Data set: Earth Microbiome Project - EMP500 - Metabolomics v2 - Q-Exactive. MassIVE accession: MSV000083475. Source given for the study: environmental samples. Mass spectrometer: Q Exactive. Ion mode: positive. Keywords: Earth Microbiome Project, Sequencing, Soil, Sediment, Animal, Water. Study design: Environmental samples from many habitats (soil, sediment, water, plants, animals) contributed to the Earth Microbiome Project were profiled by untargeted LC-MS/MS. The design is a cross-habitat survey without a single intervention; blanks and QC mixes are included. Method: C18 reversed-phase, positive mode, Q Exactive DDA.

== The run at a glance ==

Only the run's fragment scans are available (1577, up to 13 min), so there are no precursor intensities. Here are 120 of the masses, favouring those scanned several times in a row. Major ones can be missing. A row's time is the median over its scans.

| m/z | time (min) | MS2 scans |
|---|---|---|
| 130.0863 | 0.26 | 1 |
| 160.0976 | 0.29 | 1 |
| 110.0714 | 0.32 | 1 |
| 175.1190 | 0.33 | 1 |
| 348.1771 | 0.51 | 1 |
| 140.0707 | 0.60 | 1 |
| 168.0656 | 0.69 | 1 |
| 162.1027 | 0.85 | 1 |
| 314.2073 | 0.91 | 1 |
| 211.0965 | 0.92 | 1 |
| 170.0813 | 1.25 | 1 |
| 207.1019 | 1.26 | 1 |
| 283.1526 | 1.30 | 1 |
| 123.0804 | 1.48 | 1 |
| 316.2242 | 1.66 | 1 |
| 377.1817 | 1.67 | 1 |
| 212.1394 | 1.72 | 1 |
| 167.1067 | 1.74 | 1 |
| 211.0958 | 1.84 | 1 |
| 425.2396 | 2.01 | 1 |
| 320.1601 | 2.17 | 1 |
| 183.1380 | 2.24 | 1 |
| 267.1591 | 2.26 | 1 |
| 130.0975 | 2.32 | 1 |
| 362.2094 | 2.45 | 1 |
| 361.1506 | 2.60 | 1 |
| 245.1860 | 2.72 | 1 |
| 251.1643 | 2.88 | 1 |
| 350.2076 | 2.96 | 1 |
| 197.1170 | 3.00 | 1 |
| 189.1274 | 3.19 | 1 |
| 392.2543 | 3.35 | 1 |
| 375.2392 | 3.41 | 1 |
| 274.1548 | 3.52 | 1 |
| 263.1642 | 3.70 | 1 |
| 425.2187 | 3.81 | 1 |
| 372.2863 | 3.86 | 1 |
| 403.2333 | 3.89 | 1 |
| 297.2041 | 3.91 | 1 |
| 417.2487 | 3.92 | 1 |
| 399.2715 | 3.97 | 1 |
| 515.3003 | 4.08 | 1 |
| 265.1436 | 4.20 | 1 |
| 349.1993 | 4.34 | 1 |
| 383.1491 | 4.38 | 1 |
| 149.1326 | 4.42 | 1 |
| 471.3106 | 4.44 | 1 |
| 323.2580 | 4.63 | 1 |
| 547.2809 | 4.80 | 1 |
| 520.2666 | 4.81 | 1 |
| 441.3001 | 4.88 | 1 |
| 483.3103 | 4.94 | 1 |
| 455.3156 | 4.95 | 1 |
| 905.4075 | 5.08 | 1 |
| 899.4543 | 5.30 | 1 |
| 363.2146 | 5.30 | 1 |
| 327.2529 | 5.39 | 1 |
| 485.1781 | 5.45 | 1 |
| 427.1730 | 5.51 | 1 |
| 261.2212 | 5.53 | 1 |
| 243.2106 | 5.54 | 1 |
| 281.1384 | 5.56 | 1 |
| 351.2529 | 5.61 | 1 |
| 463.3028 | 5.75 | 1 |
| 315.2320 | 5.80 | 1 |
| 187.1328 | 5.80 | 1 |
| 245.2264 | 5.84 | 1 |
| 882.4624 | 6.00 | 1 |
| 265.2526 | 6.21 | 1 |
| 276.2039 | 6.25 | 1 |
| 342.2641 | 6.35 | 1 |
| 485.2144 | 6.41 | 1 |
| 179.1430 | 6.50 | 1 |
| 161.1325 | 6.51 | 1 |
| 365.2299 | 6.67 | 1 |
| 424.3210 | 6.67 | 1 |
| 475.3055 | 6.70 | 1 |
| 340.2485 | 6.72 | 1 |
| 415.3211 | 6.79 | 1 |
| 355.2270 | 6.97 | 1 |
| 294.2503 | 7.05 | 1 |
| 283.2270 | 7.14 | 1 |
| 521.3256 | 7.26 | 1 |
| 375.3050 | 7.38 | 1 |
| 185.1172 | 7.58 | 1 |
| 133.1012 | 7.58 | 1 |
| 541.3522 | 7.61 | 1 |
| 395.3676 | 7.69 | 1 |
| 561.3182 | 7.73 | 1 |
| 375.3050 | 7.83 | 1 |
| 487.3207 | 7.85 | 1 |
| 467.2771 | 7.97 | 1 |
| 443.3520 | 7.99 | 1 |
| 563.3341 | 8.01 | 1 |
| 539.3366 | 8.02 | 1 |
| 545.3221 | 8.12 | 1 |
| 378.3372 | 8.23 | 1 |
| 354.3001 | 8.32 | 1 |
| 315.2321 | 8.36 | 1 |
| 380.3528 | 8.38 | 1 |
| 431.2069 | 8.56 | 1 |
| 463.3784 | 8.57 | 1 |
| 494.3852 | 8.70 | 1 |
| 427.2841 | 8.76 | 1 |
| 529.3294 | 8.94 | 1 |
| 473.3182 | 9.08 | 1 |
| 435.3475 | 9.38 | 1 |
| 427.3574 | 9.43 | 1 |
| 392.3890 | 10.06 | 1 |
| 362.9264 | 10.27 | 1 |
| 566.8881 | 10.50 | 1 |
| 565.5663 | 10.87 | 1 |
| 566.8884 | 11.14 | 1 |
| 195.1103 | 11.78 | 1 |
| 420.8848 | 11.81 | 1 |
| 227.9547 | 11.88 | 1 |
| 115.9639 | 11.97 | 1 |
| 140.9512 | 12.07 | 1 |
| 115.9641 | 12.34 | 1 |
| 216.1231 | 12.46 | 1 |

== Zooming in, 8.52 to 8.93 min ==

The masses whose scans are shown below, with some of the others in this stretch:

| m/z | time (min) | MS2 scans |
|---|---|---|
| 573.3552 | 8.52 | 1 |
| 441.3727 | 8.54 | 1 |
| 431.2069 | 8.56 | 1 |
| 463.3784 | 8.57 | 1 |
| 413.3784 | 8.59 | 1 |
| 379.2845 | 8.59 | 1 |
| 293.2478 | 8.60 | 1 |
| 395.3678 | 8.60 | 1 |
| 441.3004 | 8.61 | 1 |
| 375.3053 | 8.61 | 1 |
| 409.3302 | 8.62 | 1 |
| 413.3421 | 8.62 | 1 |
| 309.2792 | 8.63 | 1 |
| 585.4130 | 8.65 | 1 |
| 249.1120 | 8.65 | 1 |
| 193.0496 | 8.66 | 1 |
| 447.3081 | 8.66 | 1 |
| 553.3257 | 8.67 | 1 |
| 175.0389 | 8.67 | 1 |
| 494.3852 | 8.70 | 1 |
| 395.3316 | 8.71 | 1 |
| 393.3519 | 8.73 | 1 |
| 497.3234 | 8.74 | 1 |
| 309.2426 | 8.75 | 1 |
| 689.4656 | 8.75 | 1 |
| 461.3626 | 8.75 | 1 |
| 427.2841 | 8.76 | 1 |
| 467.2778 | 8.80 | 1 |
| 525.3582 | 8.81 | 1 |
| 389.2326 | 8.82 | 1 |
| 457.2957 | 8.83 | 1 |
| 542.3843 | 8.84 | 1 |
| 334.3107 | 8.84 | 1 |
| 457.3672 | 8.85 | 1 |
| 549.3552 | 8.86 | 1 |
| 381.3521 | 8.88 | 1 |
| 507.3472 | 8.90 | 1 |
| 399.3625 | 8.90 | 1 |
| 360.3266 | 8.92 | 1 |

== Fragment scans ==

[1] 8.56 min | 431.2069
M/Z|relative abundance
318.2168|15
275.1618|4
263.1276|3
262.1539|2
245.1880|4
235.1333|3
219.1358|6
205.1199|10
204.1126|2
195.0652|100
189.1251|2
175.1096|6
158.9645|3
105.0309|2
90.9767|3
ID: Tentative composition C24H31O7+.
Peak formulas, by exact mass: 195.0652 C10H11O4+

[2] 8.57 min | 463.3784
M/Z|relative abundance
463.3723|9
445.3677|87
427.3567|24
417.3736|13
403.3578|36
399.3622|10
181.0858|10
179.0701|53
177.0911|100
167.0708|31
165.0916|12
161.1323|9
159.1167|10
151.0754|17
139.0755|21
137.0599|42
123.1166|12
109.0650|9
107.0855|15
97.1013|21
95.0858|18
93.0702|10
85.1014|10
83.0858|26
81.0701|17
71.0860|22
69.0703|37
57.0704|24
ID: Ion C29H51O4+, likely [M+H]+ of C29H50O4; structure open.
Structure candidates for C29H50O4 [M+H]+, most likely first: 0.12 CC1=C(C)C(=O)C2(CCC(C)(O)CCCC(C)CCCC(C)CCCC(C)C)OC2(C)C1=O; 0.08 Alpha-Tocospiro A, CC(=O)C1(O)C(C)=C(C)C(=O)C12CCC(C)(CCCC(C)CCCC(C)CCCC(C)C)O2; 0.08 CC1=C(CCC(C)(O)CCCC(C)CCCC(C)CCCC(C)C)C(=O)C2(C)OC2(C)C1=O; 0.06 CC(=O)C12OC(C)(CCCC(C)CCCC(C)CCCC(C)C)CCC1(O)C(=O)C(C)=C2C; 0.04 CC1=C(C)C(=O)C2(CCC(C)(CCCC(C)CCCC(C)CCCC(C)C)O2)C(C)(O)C1=O; 0.62 something else
Peak formulas, by exact mass: 445.3677 C29H49O3+; 427.3567 C29H47O2+; 417.3736 C28H49O2+; 403.3578 C27H47O2+; 399.3622 C28H47O+; 181.0858 C10H13O3+; 179.0701 C10H11O3+; 177.0911 C11H13O2+; 167.0708 C9H11O3+; 165.0916 C10H13O2+; 161.1323 C12H17+; 159.1167 C12H15+; 151.0754 C9H11O2+; 139.0755 C8H11O2+; 137.0599 C8H9O2+; 123.1166 C9H15+; 109.0650 C7H9O+; 107.0855 C8H11+; 97.1013 C7H13+; 95.0858 C7H11+; 93.0702 C7H9+; 85.1014 C6H13+; 83.0858 C6H11+; 81.0701 C6H9+; 71.0860 C5H11+; 69.0703 C5H9+; 57.0704 C4H9+

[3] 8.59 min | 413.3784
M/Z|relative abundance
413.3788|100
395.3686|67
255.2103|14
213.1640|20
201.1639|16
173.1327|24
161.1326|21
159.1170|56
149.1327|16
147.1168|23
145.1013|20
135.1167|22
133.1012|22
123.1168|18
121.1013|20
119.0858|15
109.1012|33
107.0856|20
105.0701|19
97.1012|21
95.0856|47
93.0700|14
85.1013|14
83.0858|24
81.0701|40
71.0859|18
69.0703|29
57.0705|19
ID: Ion formula C29H49O+; adduct and structure open.
Peak formulas, by exact mass: 413.3788 C29H49O+ (precursor); 255.2103 C19H27+; 213.1640 C16H21+; 201.1639 C15H21+; 173.1327 C13H17+; 161.1326 C12H17+; 159.1170 C12H15+; 149.1327 C11H17+; 147.1168 C11H15+; 145.1013 C11H13+; 123.1168 C9H15+; 119.0858 C9H11+; 109.1012 C8H13+; 107.0856 C8H11+; 105.0701 C8H9+; 97.1012 C7H13+; 95.0856 C7H11+; 93.0700 C7H9+; 85.1013 C6H13+; 83.0858 C6H11+; 81.0701 C6H9+; 71.0859 C5H11+; 69.0703 C5H9+; 57.0705 C4H9+

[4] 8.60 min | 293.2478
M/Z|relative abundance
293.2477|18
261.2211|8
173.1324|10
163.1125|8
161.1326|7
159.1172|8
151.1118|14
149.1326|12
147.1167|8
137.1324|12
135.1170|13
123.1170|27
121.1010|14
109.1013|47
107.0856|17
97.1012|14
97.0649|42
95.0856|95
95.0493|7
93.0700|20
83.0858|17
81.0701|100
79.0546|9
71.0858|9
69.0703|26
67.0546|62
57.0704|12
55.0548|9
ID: A weak lead: FA 18:3 methyl ester, C19H32O2, [M+H]+.
Peak formulas, by exact mass: 293.2477 C19H33O2+ (precursor); 261.2211 C18H29O+; 163.1125 C11H15O+; 161.1326 C12H17+; 159.1172 C12H15+; 151.1118 C10H15O+; 149.1326 C11H17+; 147.1167 C11H15+; 137.1324 C10H17+; 123.1170 C9H15+; 109.1013 C8H13+; 107.0856 C8H11+; 97.1012 C7H13+; 97.0649 C6H9O+; 95.0856 C7H11+; 95.0493 C6H7O+; 93.0700 C7H9+; 83.0858 C6H11+; 81.0701 C6H9+; 79.0546 C6H7+; 71.0858 C5H11+; 69.0703 C5H9+; 67.0546 C5H7+; 57.0704 C4H9+; 55.0548 C4H7+

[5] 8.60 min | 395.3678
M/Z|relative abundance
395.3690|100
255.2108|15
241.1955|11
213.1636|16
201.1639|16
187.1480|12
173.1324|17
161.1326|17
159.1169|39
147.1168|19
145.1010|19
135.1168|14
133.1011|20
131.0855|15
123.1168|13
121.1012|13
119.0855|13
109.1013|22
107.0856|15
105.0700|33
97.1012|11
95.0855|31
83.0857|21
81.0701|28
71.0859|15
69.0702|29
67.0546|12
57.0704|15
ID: Ion C29H47+, likely [M+H-2H2O]+ of C29H50O2; structure open.
Peak formulas, by exact mass: 395.3690 C29H47+ (precursor); 255.2108 C19H27+; 241.1955 C18H25+; 213.1636 C16H21+; 201.1639 C15H21+; 187.1480 C14H19+; 173.1324 C13H17+; 161.1326 C12H17+; 159.1169 C12H15+; 147.1168 C11H15+; 145.1010 C11H13+; 131.0855 C10H11+; 123.1168 C9H15+; 119.0855 C9H11+; 109.1013 C8H13+; 107.0856 C8H11+; 105.0700 C8H9+; 97.1012 C7H13+; 95.0855 C7H11+; 83.0857 C6H11+; 81.0701 C6H9+; 71.0859 C5H11+; 69.0702 C5H9+; 67.0546 C5H7+; 57.0704 C4H9+

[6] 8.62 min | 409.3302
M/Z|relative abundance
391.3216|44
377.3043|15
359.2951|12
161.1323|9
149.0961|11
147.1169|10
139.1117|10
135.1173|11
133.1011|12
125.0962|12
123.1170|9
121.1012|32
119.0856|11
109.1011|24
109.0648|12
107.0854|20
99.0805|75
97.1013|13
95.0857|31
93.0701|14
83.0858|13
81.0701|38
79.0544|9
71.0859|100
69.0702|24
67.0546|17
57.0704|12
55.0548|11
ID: Ion formula C25H45O4+; adduct and structure open. This scan alone may not settle the call.
Peak formulas, by exact mass: 391.3216 C25H43O3+; 377.3043 C24H41O3+; 359.2951 C24H39O2+; 161.1323 C12H17+; 149.0961 C10H13O+; 147.1169 C11H15+; 139.1117 C9H15O+; 125.0962 C8H13O+; 123.1170 C9H15+; 119.0856 C9H11+; 109.1011 C8H13+; 109.0648 C7H9O+; 107.0854 C8H11+; 99.0805 C6H11O+; 97.1013 C7H13+; 95.0857 C7H11+; 93.0701 C7H9+; 83.0858 C6H11+; 81.0701 C6H9+; 79.0544 C6H7+; 71.0859 C5H11+; 69.0702 C5H9+; 67.0546 C5H7+; 57.0704 C4H9+; 55.0548 C4H7+

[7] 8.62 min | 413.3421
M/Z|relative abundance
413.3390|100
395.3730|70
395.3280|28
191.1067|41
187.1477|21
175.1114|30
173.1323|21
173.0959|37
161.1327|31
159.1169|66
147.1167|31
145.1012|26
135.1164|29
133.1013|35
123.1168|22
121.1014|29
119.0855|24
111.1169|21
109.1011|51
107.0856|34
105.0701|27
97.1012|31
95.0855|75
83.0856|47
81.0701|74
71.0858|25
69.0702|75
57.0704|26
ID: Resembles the [M+H-H2O]+ spectrum of 7alpha-Hydroxycholesterol (CC(C)CCCC(C)C1CCC2C3C(O)C=C4CC(O)CCC4(C)C3CCC12C, m/z 385.3465); the precursor differs by +CO. Ion formula C28H45O2+. The link is tentative.
Peak formulas, by exact mass: 413.3390 C28H45O2+ (precursor); 187.1477 C14H19+; 175.1114 C12H15O+; 173.1323 C13H17+; 173.0959 C12H13O+; 161.1327 C12H17+; 159.1169 C12H15+; 147.1167 C11H15+; 145.1012 C11H13+; 123.1168 C9H15+; 119.0855 C9H11+; 111.1169 C8H15+; 109.1011 C8H13+; 107.0856 C8H11+; 105.0701 C8H9+; 97.1012 C7H13+; 95.0855 C7H11+; 83.0856 C6H11+; 81.0701 C6H9+; 71.0858 C5H11+; 69.0702 C5H9+; 57.0704 C4H9+

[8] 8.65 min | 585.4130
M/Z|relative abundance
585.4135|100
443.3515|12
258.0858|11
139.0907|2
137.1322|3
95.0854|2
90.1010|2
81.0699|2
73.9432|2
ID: Fragments with one fitting formula: 137.1322 C10H17+, 95.0854 C7H11+, 81.0699 C6H9+. Ranked ion formulas (unconfirmed): C34H58NaO6+, score 0.17. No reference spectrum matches.

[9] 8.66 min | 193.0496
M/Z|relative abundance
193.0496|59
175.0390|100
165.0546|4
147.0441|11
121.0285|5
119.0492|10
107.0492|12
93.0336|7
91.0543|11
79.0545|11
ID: Ion formula C10H9O4+; adduct and structure open.
Peak formulas, by exact mass: 193.0496 C10H9O4+ (precursor); 175.0390 C10H7O3+; 165.0546 C9H9O3+; 147.0441 C9H7O2+; 121.0285 C7H5O2+; 119.0492 C8H7O+; 107.0492 C7H7O+; 93.0336 C6H5O+; 91.0543 C7H7+; 79.0545 C6H7+

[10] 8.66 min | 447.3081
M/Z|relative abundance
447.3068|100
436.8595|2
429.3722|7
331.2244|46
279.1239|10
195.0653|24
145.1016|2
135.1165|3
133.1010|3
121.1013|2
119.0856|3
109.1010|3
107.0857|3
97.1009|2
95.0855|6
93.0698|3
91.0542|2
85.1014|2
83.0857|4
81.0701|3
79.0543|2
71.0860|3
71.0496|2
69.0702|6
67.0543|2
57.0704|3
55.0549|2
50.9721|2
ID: Ion C25H44NaO5+, likely [M+Na]+ of C25H44O5; structure open. Another ion of the same compound would help confirm this.
Peak formulas, by exact mass: 447.3068 C25H44NaO5+ (precursor); 331.2244 C19H32NaO3+; 195.0653 C10H11O4+; 145.1016 C11H13+; 119.0856 C9H11+; 109.1010 C8H13+; 107.0857 C8H11+; 97.1009 C7H13+; 95.0855 C7H11+; 93.0698 C7H9+; 91.0542 C7H7+; 85.1014 C6H13+; 83.0857 C6H11+; 81.0701 C6H9+; 79.0543 C6H7+; 71.0860 C5H11+; 71.0496 C4H7O+; 69.0702 C5H9+; 57.0704 C4H9+; 55.0549 C4H7+

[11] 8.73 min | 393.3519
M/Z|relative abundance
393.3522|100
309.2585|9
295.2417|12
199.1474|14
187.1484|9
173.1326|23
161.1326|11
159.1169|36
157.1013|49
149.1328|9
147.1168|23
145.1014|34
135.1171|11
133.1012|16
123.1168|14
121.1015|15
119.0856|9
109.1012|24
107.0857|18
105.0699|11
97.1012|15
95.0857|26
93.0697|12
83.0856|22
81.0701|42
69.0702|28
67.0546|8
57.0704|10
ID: Tentative composition C29H45+.
Peak formulas, by exact mass: 393.3522 C29H45+ (precursor); 309.2585 C23H33+; 295.2417 C22H31+; 199.1474 C15H19+; 187.1484 C14H19+; 173.1326 C13H17+; 161.1326 C12H17+; 159.1169 C12H15+; 157.1013 C12H13+; 149.1328 C11H17+; 147.1168 C11H15+; 145.1014 C11H13+; 123.1168 C9H15+; 119.0856 C9H11+; 109.1012 C8H13+; 107.0857 C8H11+; 105.0699 C8H9+; 97.1012 C7H13+; 95.0857 C7H11+; 93.0697 C7H9+; 83.0856 C6H11+; 81.0701 C6H9+; 69.0702 C5H9+; 67.0546 C5H7+; 57.0704 C4H9+

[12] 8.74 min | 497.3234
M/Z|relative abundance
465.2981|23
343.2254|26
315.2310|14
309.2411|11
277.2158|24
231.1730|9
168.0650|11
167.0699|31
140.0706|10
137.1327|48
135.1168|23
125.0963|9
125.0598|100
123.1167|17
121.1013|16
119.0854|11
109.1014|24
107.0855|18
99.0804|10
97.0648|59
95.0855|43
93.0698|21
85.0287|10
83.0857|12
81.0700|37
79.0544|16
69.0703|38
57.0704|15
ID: Precursor loses CH4O to 465.2981. Fragments with one fitting formula: 140.0706 C7H10NO2+, 137.1327 C10H17+, 125.0963 C8H13O+, 125.0598 C7H9O2+, 123.1167 C9H15+, 119.0854 C9H11+, 109.1014 C8H13+, 107.0855 C8H11+, 99.0804 C6H11O+, 97.0648 C6H9O+, 95.0855 C7H11+, 93.0698 C7H9+, 85.0287 C4H5O2+, 83.0857 C6H11+, 81.0700 C6H9+, 79.0544 C6H7+, 69.0703 C5H9+. Ranked ion formulas (unconfirmed): C24H50O8P+, score 0.23. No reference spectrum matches.

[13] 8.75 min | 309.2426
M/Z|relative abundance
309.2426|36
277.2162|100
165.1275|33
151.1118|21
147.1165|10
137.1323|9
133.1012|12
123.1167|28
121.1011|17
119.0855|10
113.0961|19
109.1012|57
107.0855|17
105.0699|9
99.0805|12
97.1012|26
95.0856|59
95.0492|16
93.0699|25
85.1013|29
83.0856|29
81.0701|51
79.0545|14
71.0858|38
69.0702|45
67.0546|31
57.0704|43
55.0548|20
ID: A weak lead: FA 18:3;O methyl ester, C19H32O3, [M+H]+.
Peak formulas, by exact mass: 309.2426 C19H33O3+ (precursor); 277.2162 C18H29O2+; 165.1275 C11H17O+; 151.1118 C10H15O+; 147.1165 C11H15+; 137.1323 C10H17+; 123.1167 C9H15+; 119.0855 C9H11+; 113.0961 C7H13O+; 109.1012 C8H13+; 107.0855 C8H11+; 105.0699 C8H9+; 99.0805 C6H11O+; 97.1012 C7H13+; 95.0856 C7H11+; 95.0492 C6H7O+; 93.0699 C7H9+; 85.1013 C6H13+; 83.0856 C6H11+; 81.0701 C6H9+; 79.0545 C6H7+; 71.0858 C5H11+; 69.0702 C5H9+; 67.0546 C5H7+; 57.0704 C4H9+; 55.0548 C4H7+

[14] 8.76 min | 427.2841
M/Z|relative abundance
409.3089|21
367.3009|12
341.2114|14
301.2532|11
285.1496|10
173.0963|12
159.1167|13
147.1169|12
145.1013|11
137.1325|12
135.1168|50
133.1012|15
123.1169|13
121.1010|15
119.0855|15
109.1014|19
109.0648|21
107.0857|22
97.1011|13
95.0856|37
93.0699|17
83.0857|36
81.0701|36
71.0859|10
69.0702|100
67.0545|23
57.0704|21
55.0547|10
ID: Tentative composition C27H39O4+.
Peak formulas, by exact mass: 341.2114 C22H29O3+; 301.2532 C21H33O+; 173.0963 C12H13O+; 159.1167 C12H15+; 147.1169 C11H15+; 145.1013 C11H13+; 137.1325 C10H17+; 123.1169 C9H15+; 119.0855 C9H11+; 109.1014 C8H13+; 109.0648 C7H9O+; 107.0857 C8H11+; 97.1011 C7H13+; 95.0856 C7H11+; 93.0699 C7H9+; 83.0857 C6H11+; 81.0701 C6H9+; 71.0859 C5H11+; 69.0702 C5H9+; 67.0545 C5H7+; 57.0704 C4H9+; 55.0547 C4H7+

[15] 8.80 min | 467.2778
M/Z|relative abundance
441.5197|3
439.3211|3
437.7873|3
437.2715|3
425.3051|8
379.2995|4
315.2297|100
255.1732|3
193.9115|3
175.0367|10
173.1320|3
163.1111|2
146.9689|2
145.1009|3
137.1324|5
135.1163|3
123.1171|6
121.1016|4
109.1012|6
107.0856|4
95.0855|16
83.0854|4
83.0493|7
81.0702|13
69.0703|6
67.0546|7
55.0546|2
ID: Fragments with one fitting formula: 123.1171 C9H15+, 109.1012 C8H13+, 95.0855 C7H11+, 83.0493 C5H7O+, 81.0702 C6H9+, 69.0703 C5H9+, 67.0546 C5H7+. Formula: undetermined. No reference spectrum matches.

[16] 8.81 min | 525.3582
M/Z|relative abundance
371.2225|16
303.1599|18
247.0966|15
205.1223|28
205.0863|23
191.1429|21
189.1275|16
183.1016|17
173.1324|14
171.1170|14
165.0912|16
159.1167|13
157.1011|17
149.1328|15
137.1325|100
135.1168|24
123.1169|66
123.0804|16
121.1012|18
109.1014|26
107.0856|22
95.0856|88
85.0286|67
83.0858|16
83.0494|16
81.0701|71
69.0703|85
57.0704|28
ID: Ion C33H49O5+, likely [M+H]+ of C33H48O5; structure open.
Structure candidates for C33H48O5 [M+H]+, most likely first: 0.07 C=C(C)CCC1(CCC(=C)CCC=C(C)C)C(=O)C2=C(OC(C)C(C)C2=O)C(C(CCC)CC(C)=O)=C1O; 0.04 CC(=O)C12C(=O)C(CC=C(C)C)=C3OC(C(C)(C)O)CC3(CC(CC=C(C)C)C1(C)CCC=C(C)C)C2=O; 0.89 something else
Peak formulas, by exact mass: 371.2225 C23H31O4+; 303.1599 C18H23O4+; 247.0966 C14H15O4+; 205.1223 C13H17O2+; 205.0863 C12H13O3+; 191.1429 C13H19O+; 189.1275 C13H17O+; 183.1016 C10H15O3+; 173.1324 C13H17+; 171.1170 C13H15+; 165.0912 C10H13O2+; 159.1167 C12H15+; 157.1011 C12H13+; 149.1328 C11H17+; 137.1325 C10H17+; 123.1169 C9H15+; 123.0804 C8H11O+; 109.1014 C8H13+; 107.0856 C8H11+; 95.0856 C7H11+; 85.0286 C4H5O2+; 83.0858 C6H11+; 83.0494 C5H7O+; 81.0701 C6H9+; 69.0703 C5H9+; 57.0704 C4H9+

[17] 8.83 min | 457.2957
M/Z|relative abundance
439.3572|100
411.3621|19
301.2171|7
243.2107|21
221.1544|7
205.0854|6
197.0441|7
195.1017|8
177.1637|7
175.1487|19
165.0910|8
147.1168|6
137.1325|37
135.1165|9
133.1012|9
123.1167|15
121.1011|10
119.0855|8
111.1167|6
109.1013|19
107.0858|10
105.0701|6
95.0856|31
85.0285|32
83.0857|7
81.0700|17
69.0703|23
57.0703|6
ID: Tentative composition C28H41O5+. Another ion of the same compound would help confirm this.
Peak formulas, by exact mass: 301.2171 C20H29O2+; 243.2107 C18H27+; 221.1544 C14H21O2+; 205.0854 C12H13O3+; 197.0441 C9H9O5+; 195.1017 C11H15O3+; 177.1637 C13H21+; 175.1487 C13H19+; 165.0910 C10H13O2+; 147.1168 C11H15+; 137.1325 C10H17+; 123.1167 C9H15+; 119.0855 C9H11+; 111.1167 C8H15+; 109.1013 C8H13+; 107.0858 C8H11+; 105.0701 C8H9+; 95.0856 C7H11+; 85.0285 C4H5O2+; 83.0857 C6H11+; 81.0700 C6H9+; 69.0703 C5H9+; 57.0703 C4H9+

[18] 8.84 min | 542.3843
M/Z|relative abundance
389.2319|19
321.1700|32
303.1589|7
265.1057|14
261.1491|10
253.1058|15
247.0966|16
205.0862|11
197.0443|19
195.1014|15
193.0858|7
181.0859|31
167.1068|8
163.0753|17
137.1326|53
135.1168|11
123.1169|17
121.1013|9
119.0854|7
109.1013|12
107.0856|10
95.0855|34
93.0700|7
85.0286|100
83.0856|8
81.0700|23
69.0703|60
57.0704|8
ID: Appears at about the same time as scan 16, and together they fit one molecule, C33H48O5, as [M+H]+ there and [M+NH4]+ here. The ion is then C33H52NO5+.
Peak formulas, by exact mass: 389.2319 C23H33O5+; 321.1700 C18H25O5+; 303.1589 C18H23O4+; 261.1491 C16H21O3+; 247.0966 C14H15O4+; 205.0862 C12H13O3+; 197.0443 C9H9O5+; 195.1014 C11H15O3+; 193.0858 C11H13O3+; 181.0859 C10H13O3+; 167.1068 C10H15O2+; 163.0753 C10H11O2+; 137.1326 C10H17+; 123.1169 C9H15+; 119.0854 C9H11+; 109.1013 C8H13+; 107.0856 C8H11+; 95.0855 C7H11+; 93.0700 C7H9+; 85.0286 C4H5O2+; 83.0856 C6H11+; 81.0700 C6H9+; 69.0703 C5H9+; 57.0704 C4H9+

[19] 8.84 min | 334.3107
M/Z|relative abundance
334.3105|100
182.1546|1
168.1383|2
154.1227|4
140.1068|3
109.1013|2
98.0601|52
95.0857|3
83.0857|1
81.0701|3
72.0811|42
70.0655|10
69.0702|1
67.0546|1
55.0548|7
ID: Ion formula C22H40NO+; adduct and structure open.
Peak formulas, by exact mass: 334.3105 C22H40NO+ (precursor); 168.1383 C10H18NO+; 154.1227 C9H16NO+; 140.1068 C8H14NO+; 98.0601 C5H8NO+; 95.0857 C7H11+; 81.0701 C6H9+; 72.0811 C4H10N+; 70.0655 C4H8N+; 55.0548 C4H7+

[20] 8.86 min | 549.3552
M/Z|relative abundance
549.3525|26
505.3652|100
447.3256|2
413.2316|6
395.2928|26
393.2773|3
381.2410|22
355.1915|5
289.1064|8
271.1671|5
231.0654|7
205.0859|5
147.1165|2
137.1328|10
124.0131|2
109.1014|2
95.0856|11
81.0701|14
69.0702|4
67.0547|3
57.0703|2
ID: Tentative composition C28H54O8P+. Another ion of the same compound would help confirm this.
Peak formulas, by exact mass: 549.3525 C28H54O8P+ (precursor); 505.3652 C27H54O6P+; 395.2928 C20H44O5P+; 381.2410 C18H38O6P+; 271.1671 C11H28O5P+; 231.0654 C13H11O4+; 205.0859 C12H13O3+; 137.1328 C10H17+; 95.0856 C7H11+; 81.0701 C6H9+; 69.0702 C5H9+

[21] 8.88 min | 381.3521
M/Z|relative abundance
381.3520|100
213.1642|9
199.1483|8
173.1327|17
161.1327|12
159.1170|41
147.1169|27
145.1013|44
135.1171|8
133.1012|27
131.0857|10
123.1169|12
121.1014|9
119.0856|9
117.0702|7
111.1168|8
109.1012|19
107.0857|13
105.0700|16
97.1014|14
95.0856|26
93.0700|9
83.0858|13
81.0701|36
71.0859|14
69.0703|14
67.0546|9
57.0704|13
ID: Ion C28H45+, likely [M+H-2H2O]+ of C28H48O2; structure open.
Peak formulas, by exact mass: 381.3520 C28H45+ (precursor); 213.1642 C16H21+; 199.1483 C15H19+; 173.1327 C13H17+; 161.1327 C12H17+; 159.1170 C12H15+; 147.1169 C11H15+; 145.1013 C11H13+; 131.0857 C10H11+; 123.1169 C9H15+; 119.0856 C9H11+; 117.0702 C9H9+; 111.1168 C8H15+; 109.1012 C8H13+; 107.0857 C8H11+; 105.0700 C8H9+; 97.1014 C7H13+; 95.0856 C7H11+; 93.0700 C7H9+; 83.0858 C6H11+; 81.0701 C6H9+; 71.0859 C5H11+; 69.0703 C5H9+; 67.0546 C5H7+; 57.0704 C4H9+

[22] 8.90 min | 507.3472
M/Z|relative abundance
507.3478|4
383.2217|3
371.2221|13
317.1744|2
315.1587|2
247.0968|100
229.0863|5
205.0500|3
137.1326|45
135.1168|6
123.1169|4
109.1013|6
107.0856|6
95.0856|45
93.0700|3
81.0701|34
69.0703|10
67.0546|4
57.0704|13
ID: Tentative composition C33H47O4+.
Peak formulas, by exact mass: 507.3478 C33H47O4+ (precursor); 371.2221 C23H31O4+; 247.0968 C14H15O4+; 229.0863 C14H13O3+; 137.1326 C10H17+; 109.1013 C8H13+; 107.0856 C8H11+; 95.0856 C7H11+; 81.0701 C6H9+; 69.0703 C5H9+; 67.0546 C5H7+; 57.0704 C4H9+

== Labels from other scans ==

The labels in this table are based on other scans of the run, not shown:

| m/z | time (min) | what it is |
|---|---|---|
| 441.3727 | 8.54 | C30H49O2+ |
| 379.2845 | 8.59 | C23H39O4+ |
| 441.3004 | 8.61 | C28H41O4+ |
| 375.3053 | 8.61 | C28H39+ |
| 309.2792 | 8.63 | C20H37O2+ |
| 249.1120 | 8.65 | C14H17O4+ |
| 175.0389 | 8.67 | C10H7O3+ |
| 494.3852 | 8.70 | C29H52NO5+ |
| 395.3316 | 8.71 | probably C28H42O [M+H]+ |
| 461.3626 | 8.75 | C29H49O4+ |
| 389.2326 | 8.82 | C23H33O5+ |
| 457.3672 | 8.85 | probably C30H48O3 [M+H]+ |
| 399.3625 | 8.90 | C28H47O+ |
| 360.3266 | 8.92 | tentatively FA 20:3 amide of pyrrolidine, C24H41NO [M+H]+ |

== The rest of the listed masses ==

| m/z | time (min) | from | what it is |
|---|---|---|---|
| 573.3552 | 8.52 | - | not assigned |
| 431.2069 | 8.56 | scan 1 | tentatively C24H31O7+ |
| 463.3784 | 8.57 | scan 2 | probably C29H50O4 [M+H]+ |
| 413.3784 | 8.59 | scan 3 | C29H49O+ |
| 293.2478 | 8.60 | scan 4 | tentatively FA 18:3 methyl ester, C19H32O2 [M+H]+ |
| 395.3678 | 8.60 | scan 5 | probably C29H50O2 [M+H-2H2O]+ |
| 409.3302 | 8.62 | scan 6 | probably C25H45O4+ |
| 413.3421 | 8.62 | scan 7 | C28H45O2+ |
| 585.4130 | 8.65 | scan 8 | not assigned |
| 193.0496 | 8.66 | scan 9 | C10H9O4+ |
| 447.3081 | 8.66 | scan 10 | probably C25H44O5 [M+Na]+ |
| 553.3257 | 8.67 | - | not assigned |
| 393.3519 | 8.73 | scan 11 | tentatively C29H45+ |
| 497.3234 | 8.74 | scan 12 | not assigned |
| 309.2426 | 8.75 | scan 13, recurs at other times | tentatively FA 18:3;O methyl ester, C19H32O3 [M+H]+ (perhaps background, or a peak's tail) |
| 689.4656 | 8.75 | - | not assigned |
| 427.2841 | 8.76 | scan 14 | tentatively C27H39O4+ |
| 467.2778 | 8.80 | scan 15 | not assigned |
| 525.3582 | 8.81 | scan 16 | probably C33H48O5 [M+H]+ |
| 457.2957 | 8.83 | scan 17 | tentatively C28H41O5+ |
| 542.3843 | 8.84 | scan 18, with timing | probably [M+NH4]+ of the molecule that gives 525.3582 (C33H48O5) |
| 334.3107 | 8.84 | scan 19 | C22H40NO+ |
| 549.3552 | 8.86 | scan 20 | tentatively C28H54O8P+ |
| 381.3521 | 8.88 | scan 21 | probably C28H48O2 [M+H-2H2O]+ |
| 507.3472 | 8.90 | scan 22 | tentatively C33H47O4+ |

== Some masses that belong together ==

- At 8.81 min, 2 masses probably come from one molecule, C33H48O5: 525.3582 [M+H]+ and 542.3843 [M+NH4]+.